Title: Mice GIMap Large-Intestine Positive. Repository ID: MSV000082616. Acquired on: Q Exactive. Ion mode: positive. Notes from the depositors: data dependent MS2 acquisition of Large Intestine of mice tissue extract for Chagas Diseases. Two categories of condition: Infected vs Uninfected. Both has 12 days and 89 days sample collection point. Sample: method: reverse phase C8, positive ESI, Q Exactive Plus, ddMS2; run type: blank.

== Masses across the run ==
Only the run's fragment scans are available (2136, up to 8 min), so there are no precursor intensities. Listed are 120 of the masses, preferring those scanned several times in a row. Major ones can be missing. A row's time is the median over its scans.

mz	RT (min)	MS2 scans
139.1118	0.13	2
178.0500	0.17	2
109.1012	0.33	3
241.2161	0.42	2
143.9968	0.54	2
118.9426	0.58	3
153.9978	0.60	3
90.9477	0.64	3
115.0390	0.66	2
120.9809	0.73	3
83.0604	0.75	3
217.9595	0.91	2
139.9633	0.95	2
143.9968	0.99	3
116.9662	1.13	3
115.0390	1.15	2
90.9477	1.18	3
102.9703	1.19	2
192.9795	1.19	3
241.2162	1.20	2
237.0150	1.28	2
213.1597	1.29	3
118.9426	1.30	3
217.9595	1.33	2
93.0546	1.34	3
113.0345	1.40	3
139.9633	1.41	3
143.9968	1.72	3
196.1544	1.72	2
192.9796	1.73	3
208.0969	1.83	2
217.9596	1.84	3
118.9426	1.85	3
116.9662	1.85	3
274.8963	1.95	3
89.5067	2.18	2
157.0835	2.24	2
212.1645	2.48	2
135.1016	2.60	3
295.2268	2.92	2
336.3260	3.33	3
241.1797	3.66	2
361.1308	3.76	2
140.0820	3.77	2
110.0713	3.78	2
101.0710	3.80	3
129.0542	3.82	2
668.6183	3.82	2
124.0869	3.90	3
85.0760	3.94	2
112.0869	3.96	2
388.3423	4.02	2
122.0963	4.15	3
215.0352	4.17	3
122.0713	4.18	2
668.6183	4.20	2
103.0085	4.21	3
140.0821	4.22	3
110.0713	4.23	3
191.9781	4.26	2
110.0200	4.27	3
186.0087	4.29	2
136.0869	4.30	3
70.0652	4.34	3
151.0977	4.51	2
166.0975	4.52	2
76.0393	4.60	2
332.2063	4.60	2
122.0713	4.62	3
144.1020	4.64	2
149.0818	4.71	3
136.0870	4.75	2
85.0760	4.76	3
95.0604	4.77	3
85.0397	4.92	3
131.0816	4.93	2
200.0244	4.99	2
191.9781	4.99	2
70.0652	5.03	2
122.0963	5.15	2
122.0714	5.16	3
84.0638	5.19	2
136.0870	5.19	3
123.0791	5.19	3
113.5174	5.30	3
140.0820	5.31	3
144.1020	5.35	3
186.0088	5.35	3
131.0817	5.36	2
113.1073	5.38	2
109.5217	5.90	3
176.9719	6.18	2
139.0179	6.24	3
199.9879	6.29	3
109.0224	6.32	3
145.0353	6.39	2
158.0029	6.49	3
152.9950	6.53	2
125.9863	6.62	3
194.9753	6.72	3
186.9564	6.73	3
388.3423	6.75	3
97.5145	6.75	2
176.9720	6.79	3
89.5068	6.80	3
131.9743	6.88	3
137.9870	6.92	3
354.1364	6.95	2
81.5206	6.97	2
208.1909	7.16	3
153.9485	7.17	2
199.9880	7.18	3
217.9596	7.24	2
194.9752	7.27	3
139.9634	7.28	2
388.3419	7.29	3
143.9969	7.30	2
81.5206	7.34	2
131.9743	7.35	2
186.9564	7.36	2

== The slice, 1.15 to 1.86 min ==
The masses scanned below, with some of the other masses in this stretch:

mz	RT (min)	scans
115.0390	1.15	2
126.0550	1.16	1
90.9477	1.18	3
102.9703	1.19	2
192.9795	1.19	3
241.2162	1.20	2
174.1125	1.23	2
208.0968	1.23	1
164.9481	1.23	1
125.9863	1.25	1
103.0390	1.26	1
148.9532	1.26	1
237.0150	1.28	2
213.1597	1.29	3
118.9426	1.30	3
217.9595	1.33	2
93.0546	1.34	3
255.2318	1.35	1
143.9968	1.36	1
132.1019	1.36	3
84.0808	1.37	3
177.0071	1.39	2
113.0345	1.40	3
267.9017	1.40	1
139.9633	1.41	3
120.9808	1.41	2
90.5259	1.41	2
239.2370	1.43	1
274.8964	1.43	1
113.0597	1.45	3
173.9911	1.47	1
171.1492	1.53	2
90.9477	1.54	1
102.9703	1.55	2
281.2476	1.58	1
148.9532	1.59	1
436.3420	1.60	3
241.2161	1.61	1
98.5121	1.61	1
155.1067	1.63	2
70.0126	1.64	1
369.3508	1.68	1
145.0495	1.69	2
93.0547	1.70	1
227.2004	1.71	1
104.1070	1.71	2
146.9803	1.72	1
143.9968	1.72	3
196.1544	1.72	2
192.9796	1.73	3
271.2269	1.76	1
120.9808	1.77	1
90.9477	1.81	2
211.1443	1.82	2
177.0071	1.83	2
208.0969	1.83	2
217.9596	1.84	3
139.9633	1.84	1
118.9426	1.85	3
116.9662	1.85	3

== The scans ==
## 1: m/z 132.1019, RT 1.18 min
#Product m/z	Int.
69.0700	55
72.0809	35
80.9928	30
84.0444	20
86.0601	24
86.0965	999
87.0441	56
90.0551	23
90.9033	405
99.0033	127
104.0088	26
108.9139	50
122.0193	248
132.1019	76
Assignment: Likely formula C6H13NO2 ([M+H]+, ion C6H14NO2+). Confidence 0.98.
Candidates for C6H13NO2 [M+H]+, with the chance of each:
15% Leucine, CC(C)CC(N)C(=O)O
13% Isoleucine, CCC(C)C(N)C(=O)O
3% Norleucine, CCCCC(N)C(=O)O
69% something else
Peaks:
69.0700 = C5H9+ loss of CH5NO2
86.0965 = C5H12N+ loss of CH2O2
87.0441 = C4H7O2+ loss of C2H7N
132.1019 = C6H14NO2+ precursor

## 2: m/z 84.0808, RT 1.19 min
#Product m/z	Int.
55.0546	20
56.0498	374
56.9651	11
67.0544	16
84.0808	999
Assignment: Ion formula C5H10N+; adduct and structure open. Confidence 1.00.
Peaks:
55.0546 = C4H7+ loss of CH3N
56.0498 = C3H6N+ loss of C2H4
67.0544 = C5H7+ loss of NH3
84.0808 = C5H10N+ precursor

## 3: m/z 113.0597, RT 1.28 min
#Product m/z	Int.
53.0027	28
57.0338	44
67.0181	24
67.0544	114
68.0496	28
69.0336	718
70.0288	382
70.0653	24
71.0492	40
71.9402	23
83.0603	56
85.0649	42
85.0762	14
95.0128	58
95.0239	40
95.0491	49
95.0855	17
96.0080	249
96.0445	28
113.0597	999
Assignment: Ion formula C6H9O2+; adduct and structure open. Confidence 1.00.
Peaks:
57.0338 = C3H5O+ loss of C3H4O
67.0544 = C5H7+ loss of CH2O2
69.0336 = C4H5O+ loss of C2H4O
71.0492 = C4H7O+ loss of C2H2O
85.0649 = C5H9O+ loss of CO
95.0491 = C6H7O+ loss of H2O
113.0597 = C6H9O2+ precursor

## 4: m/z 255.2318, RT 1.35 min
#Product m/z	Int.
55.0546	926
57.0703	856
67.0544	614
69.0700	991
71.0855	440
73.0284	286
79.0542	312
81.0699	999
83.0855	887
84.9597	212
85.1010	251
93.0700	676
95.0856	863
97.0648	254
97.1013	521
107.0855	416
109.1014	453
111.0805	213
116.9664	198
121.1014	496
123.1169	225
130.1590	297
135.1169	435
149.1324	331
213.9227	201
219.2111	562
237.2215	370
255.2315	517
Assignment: Ion formula C16H31O2+; adduct and structure open. Confidence 1.00.
Peaks:
55.0546 = C4H7+
57.0703 = C4H9+ loss of C12H22O2
67.0544 = C5H7+ loss of C11H24O2
69.0700 = C5H9+ loss of C11H22O2
71.0855 = C5H11+ loss of C11H20O2
73.0284 = C3H5O2+ loss of C13H26
79.0542 = C6H7+
81.0699 = C6H9+ loss of C10H22O2
83.0855 = C6H11+ loss of C10H20O2
85.1010 = C6H13+ loss of C10H18O2
93.0700 = C7H9+
95.0856 = C7H11+ loss of C9H20O2
97.0648 = C6H9O+ loss of C10H22O
97.1013 = C7H13+ loss of C9H18O2
107.0855 = C8H11+
109.1014 = C8H13+ loss of C8H18O2
111.0805 = C7H11O+ loss of C9H20O
121.1014 = C9H13+
123.1169 = C9H15+ loss of C7H16O2
135.1169 = C10H15+
219.2111 = C16H27+ loss of 2 H2O
237.2215 = C16H29O+ loss of H2O
255.2315 = C16H31O2+ precursor

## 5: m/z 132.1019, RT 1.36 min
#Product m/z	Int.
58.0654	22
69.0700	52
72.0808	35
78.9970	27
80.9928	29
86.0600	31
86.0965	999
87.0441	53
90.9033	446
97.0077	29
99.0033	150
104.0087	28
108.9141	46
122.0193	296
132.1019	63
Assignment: Likely formula C6H13NO2 ([M+H]+, ion C6H14NO2+). Confidence 0.97. Likely class: Carboxylic acids and derivatives.
Candidates for C6H13NO2 [M+H]+, with the chance of each:
15% Leucine, CC(C)CC(N)C(=O)O
13% Isoleucine, CCC(C)C(N)C(=O)O
3% Norleucine, CCCCC(N)C(=O)O
69% something else
Peaks:
69.0700 = C5H9+ loss of CH5NO2
86.0965 = C5H12N+ loss of CH2O2
87.0441 = C4H7O2+ loss of C2H7N
132.1019 = C6H14NO2+ precursor

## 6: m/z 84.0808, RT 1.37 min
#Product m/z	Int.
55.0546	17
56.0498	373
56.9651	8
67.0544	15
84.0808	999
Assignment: Ion formula C5H10N+; adduct and structure open. Confidence 1.00.
Peaks:
55.0546 = C4H7+ loss of CH3N
56.0498 = C3H6N+ loss of C2H4
67.0544 = C5H7+ loss of NH3
84.0808 = C5H10N+ precursor

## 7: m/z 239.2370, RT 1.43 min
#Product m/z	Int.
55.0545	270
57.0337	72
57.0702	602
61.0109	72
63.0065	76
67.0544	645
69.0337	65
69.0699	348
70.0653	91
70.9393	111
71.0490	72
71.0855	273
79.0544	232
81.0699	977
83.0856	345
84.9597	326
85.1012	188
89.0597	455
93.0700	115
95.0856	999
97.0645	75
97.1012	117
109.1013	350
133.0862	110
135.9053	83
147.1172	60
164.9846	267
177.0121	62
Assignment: Ion formula C16H31O+; adduct and structure open. Confidence 1.00.
Candidates for C16H30O [M+H]+, with the chance of each:
7% hexadec-1-yn-3-ol, C#CC(O)CCCCCCCCCCCCC
4% hexadec-1-en-5-one, C=CCCC(=O)CCCCCCCCCCC
89% something else
Peaks:
55.0545 = C4H7+ loss of C12H24O
57.0337 = C3H5O+ loss of C13H26
57.0702 = C4H9+ loss of C12H22O
67.0544 = C5H7+ loss of C11H24O
69.0337 = C4H5O+ loss of C12H26
69.0699 = C5H9+ loss of C11H22O
71.0490 = C4H7O+ loss of C12H24
71.0855 = C5H11+ loss of C11H20O
79.0544 = C6H7+
81.0699 = C6H9+ loss of C10H22O
83.0856 = C6H11+ loss of C10H20O
85.1012 = C6H13+ loss of C10H18O
93.0700 = C7H9+
95.0856 = C7H11+ loss of C9H20O
97.0645 = C6H9O+ loss of C10H22
97.1012 = C7H13+ loss of C9H18O
109.1013 = C8H13+ loss of C8H18O

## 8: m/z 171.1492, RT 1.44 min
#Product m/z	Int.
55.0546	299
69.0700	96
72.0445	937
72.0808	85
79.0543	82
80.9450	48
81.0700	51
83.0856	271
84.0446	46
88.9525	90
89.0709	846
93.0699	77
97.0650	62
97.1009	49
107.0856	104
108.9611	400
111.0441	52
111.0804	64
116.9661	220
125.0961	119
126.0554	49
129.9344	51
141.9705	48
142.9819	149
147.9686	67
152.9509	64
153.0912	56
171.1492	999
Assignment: Likely formula C9H18N2O ([M+H]+, ion C9H19N2O+). Confidence 0.96.
Peaks:
55.0546 = C4H7+ loss of C5H12N2O
69.0700 = C5H9+ loss of C4H10N2O
72.0445 = C3H6NO+ loss of C6H13N
72.0808 = C4H10N+ loss of C5H9NO
79.0543 = C6H7+
81.0700 = C6H9+ loss of C3H10N2O
83.0856 = C6H11+ loss of C3H8N2O
84.0446 = C4H6NO+ loss of C5H13N
89.0709 = C3H9N2O+ loss of C6H10
93.0699 = C7H9+
97.0650 = C6H9O+ loss of C3H10N2
97.1009 = C7H13+ loss of C2H6N2O
107.0856 = C8H11+
111.0804 = C7H11O+ loss of C2H8N2
125.0961 = C8H13O+ loss of CH6N2
171.1492 = C9H19N2O+ precursor

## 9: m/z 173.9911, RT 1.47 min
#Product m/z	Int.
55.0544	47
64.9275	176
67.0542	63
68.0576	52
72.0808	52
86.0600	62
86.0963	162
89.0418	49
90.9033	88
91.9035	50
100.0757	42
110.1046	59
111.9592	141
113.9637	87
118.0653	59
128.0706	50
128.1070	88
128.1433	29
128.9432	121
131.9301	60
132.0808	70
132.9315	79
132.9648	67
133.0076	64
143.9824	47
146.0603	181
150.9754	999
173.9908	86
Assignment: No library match. No formula scored well.

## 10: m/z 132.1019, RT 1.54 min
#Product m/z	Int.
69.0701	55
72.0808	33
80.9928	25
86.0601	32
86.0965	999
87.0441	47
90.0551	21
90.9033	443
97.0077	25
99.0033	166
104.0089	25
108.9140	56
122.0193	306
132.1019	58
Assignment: Likely formula C6H13NO2 ([M+H]+, ion C6H14NO2+). Confidence 0.98. Likely class: Carboxylic acids and derivatives.
Candidates for C6H13NO2 [M+H]+, with the chance of each:
15% Leucine, CC(C)CC(N)C(=O)O
13% Isoleucine, CCC(C)C(N)C(=O)O
3% Norleucine, CCCCC(N)C(=O)O
69% something else
Peaks:
69.0701 = C5H9+ loss of CH5NO2
86.0965 = C5H12N+ loss of CH2O2
87.0441 = C4H7O2+ loss of C2H7N
132.1019 = C6H14NO2+ precursor

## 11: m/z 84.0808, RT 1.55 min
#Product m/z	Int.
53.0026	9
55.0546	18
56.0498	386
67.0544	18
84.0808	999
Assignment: Ion formula C5H10N+; adduct and structure open. Confidence 1.00.
Peaks:
55.0546 = C4H7+ loss of CH3N
56.0498 = C3H6N+ loss of C2H4
67.0544 = C5H7+ loss of NH3
84.0808 = C5H10N+ precursor

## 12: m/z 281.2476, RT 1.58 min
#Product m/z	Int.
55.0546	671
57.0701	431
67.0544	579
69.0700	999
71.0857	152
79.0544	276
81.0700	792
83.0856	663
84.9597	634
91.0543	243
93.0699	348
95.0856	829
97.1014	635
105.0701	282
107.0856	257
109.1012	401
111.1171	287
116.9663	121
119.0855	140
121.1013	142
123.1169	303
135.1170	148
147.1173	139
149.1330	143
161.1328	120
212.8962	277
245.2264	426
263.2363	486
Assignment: Level 3: C18H32O2 | [M+H]+ | FA 18:2 or isomer.
Peaks:
55.0546 = C4H7+
57.0701 = C4H9+
67.0544 = C5H7+
69.0700 = C5H9+
71.0857 = C5H11+
79.0544 = C6H7+
81.0700 = C6H9+
83.0856 = C6H11+ loss of C12H22O2
91.0543 = C7H7+
93.0699 = C7H9+ loss of C11H24O2
95.0856 = C7H11+ loss of C11H22O2
97.1014 = C7H13+ loss of C11H20O2
105.0701 = C8H9+
107.0856 = C8H11+ loss of C10H22O2
109.1012 = C8H13+ loss of C10H20O2
111.1171 = C8H15+ loss of C10H18O2
119.0855 = C9H11+
121.1013 = C9H13+ loss of C9H20O2
123.1169 = C9H15+ loss of C9H18O2
135.1170 = C10H15+ loss of C8H18O2
147.1173 = C11H15+
149.1330 = C11H17+ loss of C7H16O2
245.2264 = C18H29+ loss of 2 H2O
263.2363 = C18H31O+ loss of H2O

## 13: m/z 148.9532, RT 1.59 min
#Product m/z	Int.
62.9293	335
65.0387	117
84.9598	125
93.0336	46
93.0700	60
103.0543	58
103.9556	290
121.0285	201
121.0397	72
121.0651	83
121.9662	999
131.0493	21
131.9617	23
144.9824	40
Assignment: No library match. No formula scored well.

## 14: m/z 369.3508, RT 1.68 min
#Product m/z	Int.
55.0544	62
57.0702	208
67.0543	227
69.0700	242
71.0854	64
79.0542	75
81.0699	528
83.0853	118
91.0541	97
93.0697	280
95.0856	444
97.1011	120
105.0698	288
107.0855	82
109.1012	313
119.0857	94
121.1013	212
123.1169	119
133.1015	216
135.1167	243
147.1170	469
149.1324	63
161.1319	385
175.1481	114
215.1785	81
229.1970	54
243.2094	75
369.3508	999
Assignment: Ion formula C27H45+; adduct and structure open. Confidence 1.00.
Peaks:
55.0544 = C4H7+
57.0702 = C4H9+
67.0543 = C5H7+
69.0700 = C5H9+
71.0854 = C5H11+
79.0542 = C6H7+
81.0699 = C6H9+
83.0853 = C6H11+
91.0541 = C7H7+
93.0697 = C7H9+
95.0856 = C7H11+
97.1011 = C7H13+
105.0698 = C8H9+
107.0855 = C8H11+
109.1012 = C8H13+
119.0857 = C9H11+
121.1013 = C9H13+
123.1169 = C9H15+
133.1015 = C10H13+
135.1167 = C10H15+
147.1170 = C11H15+
149.1324 = C11H17+
161.1319 = C12H17+
175.1481 = C13H19+ loss of C14H26
215.1785 = C16H23+ loss of C11H22
369.3508 = C27H45+ precursor

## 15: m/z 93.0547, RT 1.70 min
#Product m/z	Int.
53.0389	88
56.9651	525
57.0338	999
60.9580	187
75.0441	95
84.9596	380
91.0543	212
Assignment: [M+H]+ of C3H8O3; best candidate, uncertain: Glycerol, OCC(O)CO. Some main peaks are unassigned, so the spectrum may be mixed.

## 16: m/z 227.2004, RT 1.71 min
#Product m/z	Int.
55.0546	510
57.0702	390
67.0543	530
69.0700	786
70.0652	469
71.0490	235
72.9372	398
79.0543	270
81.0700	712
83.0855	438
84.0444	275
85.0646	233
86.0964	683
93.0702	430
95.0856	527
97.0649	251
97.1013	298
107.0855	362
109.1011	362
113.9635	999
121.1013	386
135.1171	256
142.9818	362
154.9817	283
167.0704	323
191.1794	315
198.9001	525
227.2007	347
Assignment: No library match. No formula scored well. Precursor loses 2 H2O to 191.1794. Small ions: 109.1011 C8H13+, 97.1013 C7H13+, 97.0649 C6H9O+, 95.0856 C7H11+, 85.0646 C5H9O+, 83.0855 C6H11+, 81.0700 C6H9+, 71.0490 C4H7O+, 69.0700 C5H9+, 67.0543 C5H7+, 57.0702 C4H9+, 55.0546 C4H7+.

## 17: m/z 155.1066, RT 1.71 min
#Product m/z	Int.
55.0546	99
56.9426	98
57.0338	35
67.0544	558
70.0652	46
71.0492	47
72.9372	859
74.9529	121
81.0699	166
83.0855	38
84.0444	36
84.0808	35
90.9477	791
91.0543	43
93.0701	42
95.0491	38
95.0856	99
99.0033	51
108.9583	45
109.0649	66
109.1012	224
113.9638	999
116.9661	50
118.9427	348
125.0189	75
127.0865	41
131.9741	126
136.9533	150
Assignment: Likely formula C9H14O2 ([M+H]+, ion C9H15O2+). Some main peaks are unassigned, so the spectrum may be mixed.

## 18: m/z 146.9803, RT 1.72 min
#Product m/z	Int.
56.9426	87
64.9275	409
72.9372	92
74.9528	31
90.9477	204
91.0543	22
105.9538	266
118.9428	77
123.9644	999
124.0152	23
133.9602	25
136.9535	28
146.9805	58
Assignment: Reads as inorganic or metal-containing ion. Confidence 0.80.

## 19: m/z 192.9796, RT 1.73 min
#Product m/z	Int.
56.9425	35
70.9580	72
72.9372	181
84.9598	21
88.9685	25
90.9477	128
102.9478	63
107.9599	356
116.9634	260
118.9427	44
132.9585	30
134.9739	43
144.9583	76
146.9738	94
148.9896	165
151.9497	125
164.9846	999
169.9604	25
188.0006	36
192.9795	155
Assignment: Reads as inorganic or metal-containing ion. Confidence 0.80.

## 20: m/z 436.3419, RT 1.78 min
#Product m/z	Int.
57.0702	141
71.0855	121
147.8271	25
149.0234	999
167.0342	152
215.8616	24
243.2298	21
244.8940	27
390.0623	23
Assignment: Likely formula C26H42O4 ([M+NH4]+, ion C26H46NO4+). Confidence 0.92.
Candidates for C26H42O4 [M+NH4]+, with the chance of each:
11% Dinonyl phthalate, CCCCCCCCCOC(=O)c1ccccc1C(=O)OCCCCCCCCC
5% Octyl decyl phthalate, CCCCCCCCCCOC(=O)c1ccccc1C(=O)OCCCCCCCC
4% 1-O-heptyl 2-O-undecyl benzene-1,2-dicarboxylate, CCCCCCCCCCCOC(=O)c1ccccc1C(=O)OCCCCCCC
3% bis(2-ethylheptyl) benzene-1,2-dicarboxylate, CCCCCC(CC)COC(=O)c1ccccc1C(=O)OCC(CC)CCCCC
77% something else
Peaks:
57.0702 = C4H9+
71.0855 = C5H11+
149.0234 = C8H5O3+
167.0342 = C8H7O4+

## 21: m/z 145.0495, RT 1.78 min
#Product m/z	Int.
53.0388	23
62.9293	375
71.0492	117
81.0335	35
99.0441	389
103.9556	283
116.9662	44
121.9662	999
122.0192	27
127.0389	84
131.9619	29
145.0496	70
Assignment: Ion formula C6H9O4+; adduct and structure open. Some main peaks are unassigned, so the spectrum may be mixed.

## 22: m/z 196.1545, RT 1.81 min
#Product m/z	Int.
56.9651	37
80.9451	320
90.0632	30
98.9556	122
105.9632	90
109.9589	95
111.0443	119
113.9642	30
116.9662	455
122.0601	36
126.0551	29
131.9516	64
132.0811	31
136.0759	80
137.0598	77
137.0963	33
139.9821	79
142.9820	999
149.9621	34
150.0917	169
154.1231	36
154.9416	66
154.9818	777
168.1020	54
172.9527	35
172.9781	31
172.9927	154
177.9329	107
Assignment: Tentative composition C8H22NO4+. This spectrum alone may not be enough to confirm it. Some main peaks are unassigned, so the spectrum may be mixed.

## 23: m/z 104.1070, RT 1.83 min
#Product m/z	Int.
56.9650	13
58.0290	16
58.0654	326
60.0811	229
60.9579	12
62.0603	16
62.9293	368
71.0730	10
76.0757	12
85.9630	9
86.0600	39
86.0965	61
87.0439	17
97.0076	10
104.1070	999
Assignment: Ion formula C5H14NO+; adduct and structure open. Confidence 1.00. Likely class: Organonitrogen compounds.
Peaks:
58.0654 = C3H8N+ loss of C2H6O
60.0811 = C3H10N+ loss of C2H4O
62.0603 = C2H8NO+ loss of C3H6
86.0965 = C5H12N+ loss of H2O
104.1070 = C5H14NO+ precursor

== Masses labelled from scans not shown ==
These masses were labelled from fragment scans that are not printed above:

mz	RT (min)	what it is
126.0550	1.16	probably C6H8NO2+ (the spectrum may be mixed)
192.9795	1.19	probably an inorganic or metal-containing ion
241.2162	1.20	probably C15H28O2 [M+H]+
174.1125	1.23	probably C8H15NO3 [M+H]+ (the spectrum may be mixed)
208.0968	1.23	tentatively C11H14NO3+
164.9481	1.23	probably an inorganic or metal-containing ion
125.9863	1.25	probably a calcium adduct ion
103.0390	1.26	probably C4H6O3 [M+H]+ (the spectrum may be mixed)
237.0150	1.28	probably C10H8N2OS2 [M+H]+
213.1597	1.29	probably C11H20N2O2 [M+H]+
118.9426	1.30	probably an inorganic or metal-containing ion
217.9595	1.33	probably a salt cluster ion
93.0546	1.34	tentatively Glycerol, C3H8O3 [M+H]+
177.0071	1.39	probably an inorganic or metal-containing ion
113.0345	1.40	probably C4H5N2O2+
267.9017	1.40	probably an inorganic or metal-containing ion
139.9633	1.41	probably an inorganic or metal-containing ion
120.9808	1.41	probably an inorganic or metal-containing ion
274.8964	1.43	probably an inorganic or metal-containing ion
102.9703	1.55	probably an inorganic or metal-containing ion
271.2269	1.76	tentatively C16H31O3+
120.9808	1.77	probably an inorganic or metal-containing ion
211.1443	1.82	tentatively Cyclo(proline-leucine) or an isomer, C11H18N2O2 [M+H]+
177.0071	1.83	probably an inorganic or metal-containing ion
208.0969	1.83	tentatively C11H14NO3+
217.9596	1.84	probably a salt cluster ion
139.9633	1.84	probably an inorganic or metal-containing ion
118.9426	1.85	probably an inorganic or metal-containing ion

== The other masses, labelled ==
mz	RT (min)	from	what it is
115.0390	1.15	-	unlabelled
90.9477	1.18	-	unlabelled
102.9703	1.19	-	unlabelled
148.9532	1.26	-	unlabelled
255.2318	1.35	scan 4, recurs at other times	C16H31O2+ (perhaps background, or a peak's tail)
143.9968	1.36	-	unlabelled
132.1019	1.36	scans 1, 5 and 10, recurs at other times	probably C6H13NO2 [M+H]+ (perhaps background, or a peak's tail)
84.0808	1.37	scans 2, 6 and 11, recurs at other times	C5H10N+ (perhaps background, or a peak's tail)
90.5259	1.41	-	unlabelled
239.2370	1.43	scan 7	C16H31O+
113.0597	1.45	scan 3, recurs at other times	C6H9O2+ (perhaps background, or a peak's tail)
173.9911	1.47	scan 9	unlabelled
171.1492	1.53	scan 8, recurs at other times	probably C9H18N2O [M+H]+ (perhaps background, or a peak's tail)
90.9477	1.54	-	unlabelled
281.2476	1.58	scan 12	tentatively FA 18:2 or an isomer, C18H32O2 [M+H]+
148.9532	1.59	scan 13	unlabelled
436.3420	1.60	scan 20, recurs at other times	probably C26H42O4 [M+NH4]+ (perhaps background, or a peak's tail)
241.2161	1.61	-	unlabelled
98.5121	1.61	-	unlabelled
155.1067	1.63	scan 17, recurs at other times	probably C9H14O2 [M+H]+ (the spectrum may be mixed) (perhaps background, or a peak's tail)
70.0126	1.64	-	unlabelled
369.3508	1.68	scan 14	C27H45+
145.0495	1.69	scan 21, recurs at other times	probably C6H9O4+ (the spectrum may be mixed) (perhaps background, or a peak's tail)
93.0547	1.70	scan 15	tentatively Glycerol, C3H8O3 [M+H]+ (the spectrum may be mixed)
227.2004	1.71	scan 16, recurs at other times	unlabelled (perhaps background, or a peak's tail)
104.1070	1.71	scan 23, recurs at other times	C5H14NO+ (perhaps background, or a peak's tail)
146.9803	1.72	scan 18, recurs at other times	probably an inorganic or metal-containing ion (perhaps background, or a peak's tail)
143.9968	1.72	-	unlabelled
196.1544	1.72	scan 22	tentatively C8H22NO4+ (the spectrum may be mixed)
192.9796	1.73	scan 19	probably an inorganic or metal-containing ion
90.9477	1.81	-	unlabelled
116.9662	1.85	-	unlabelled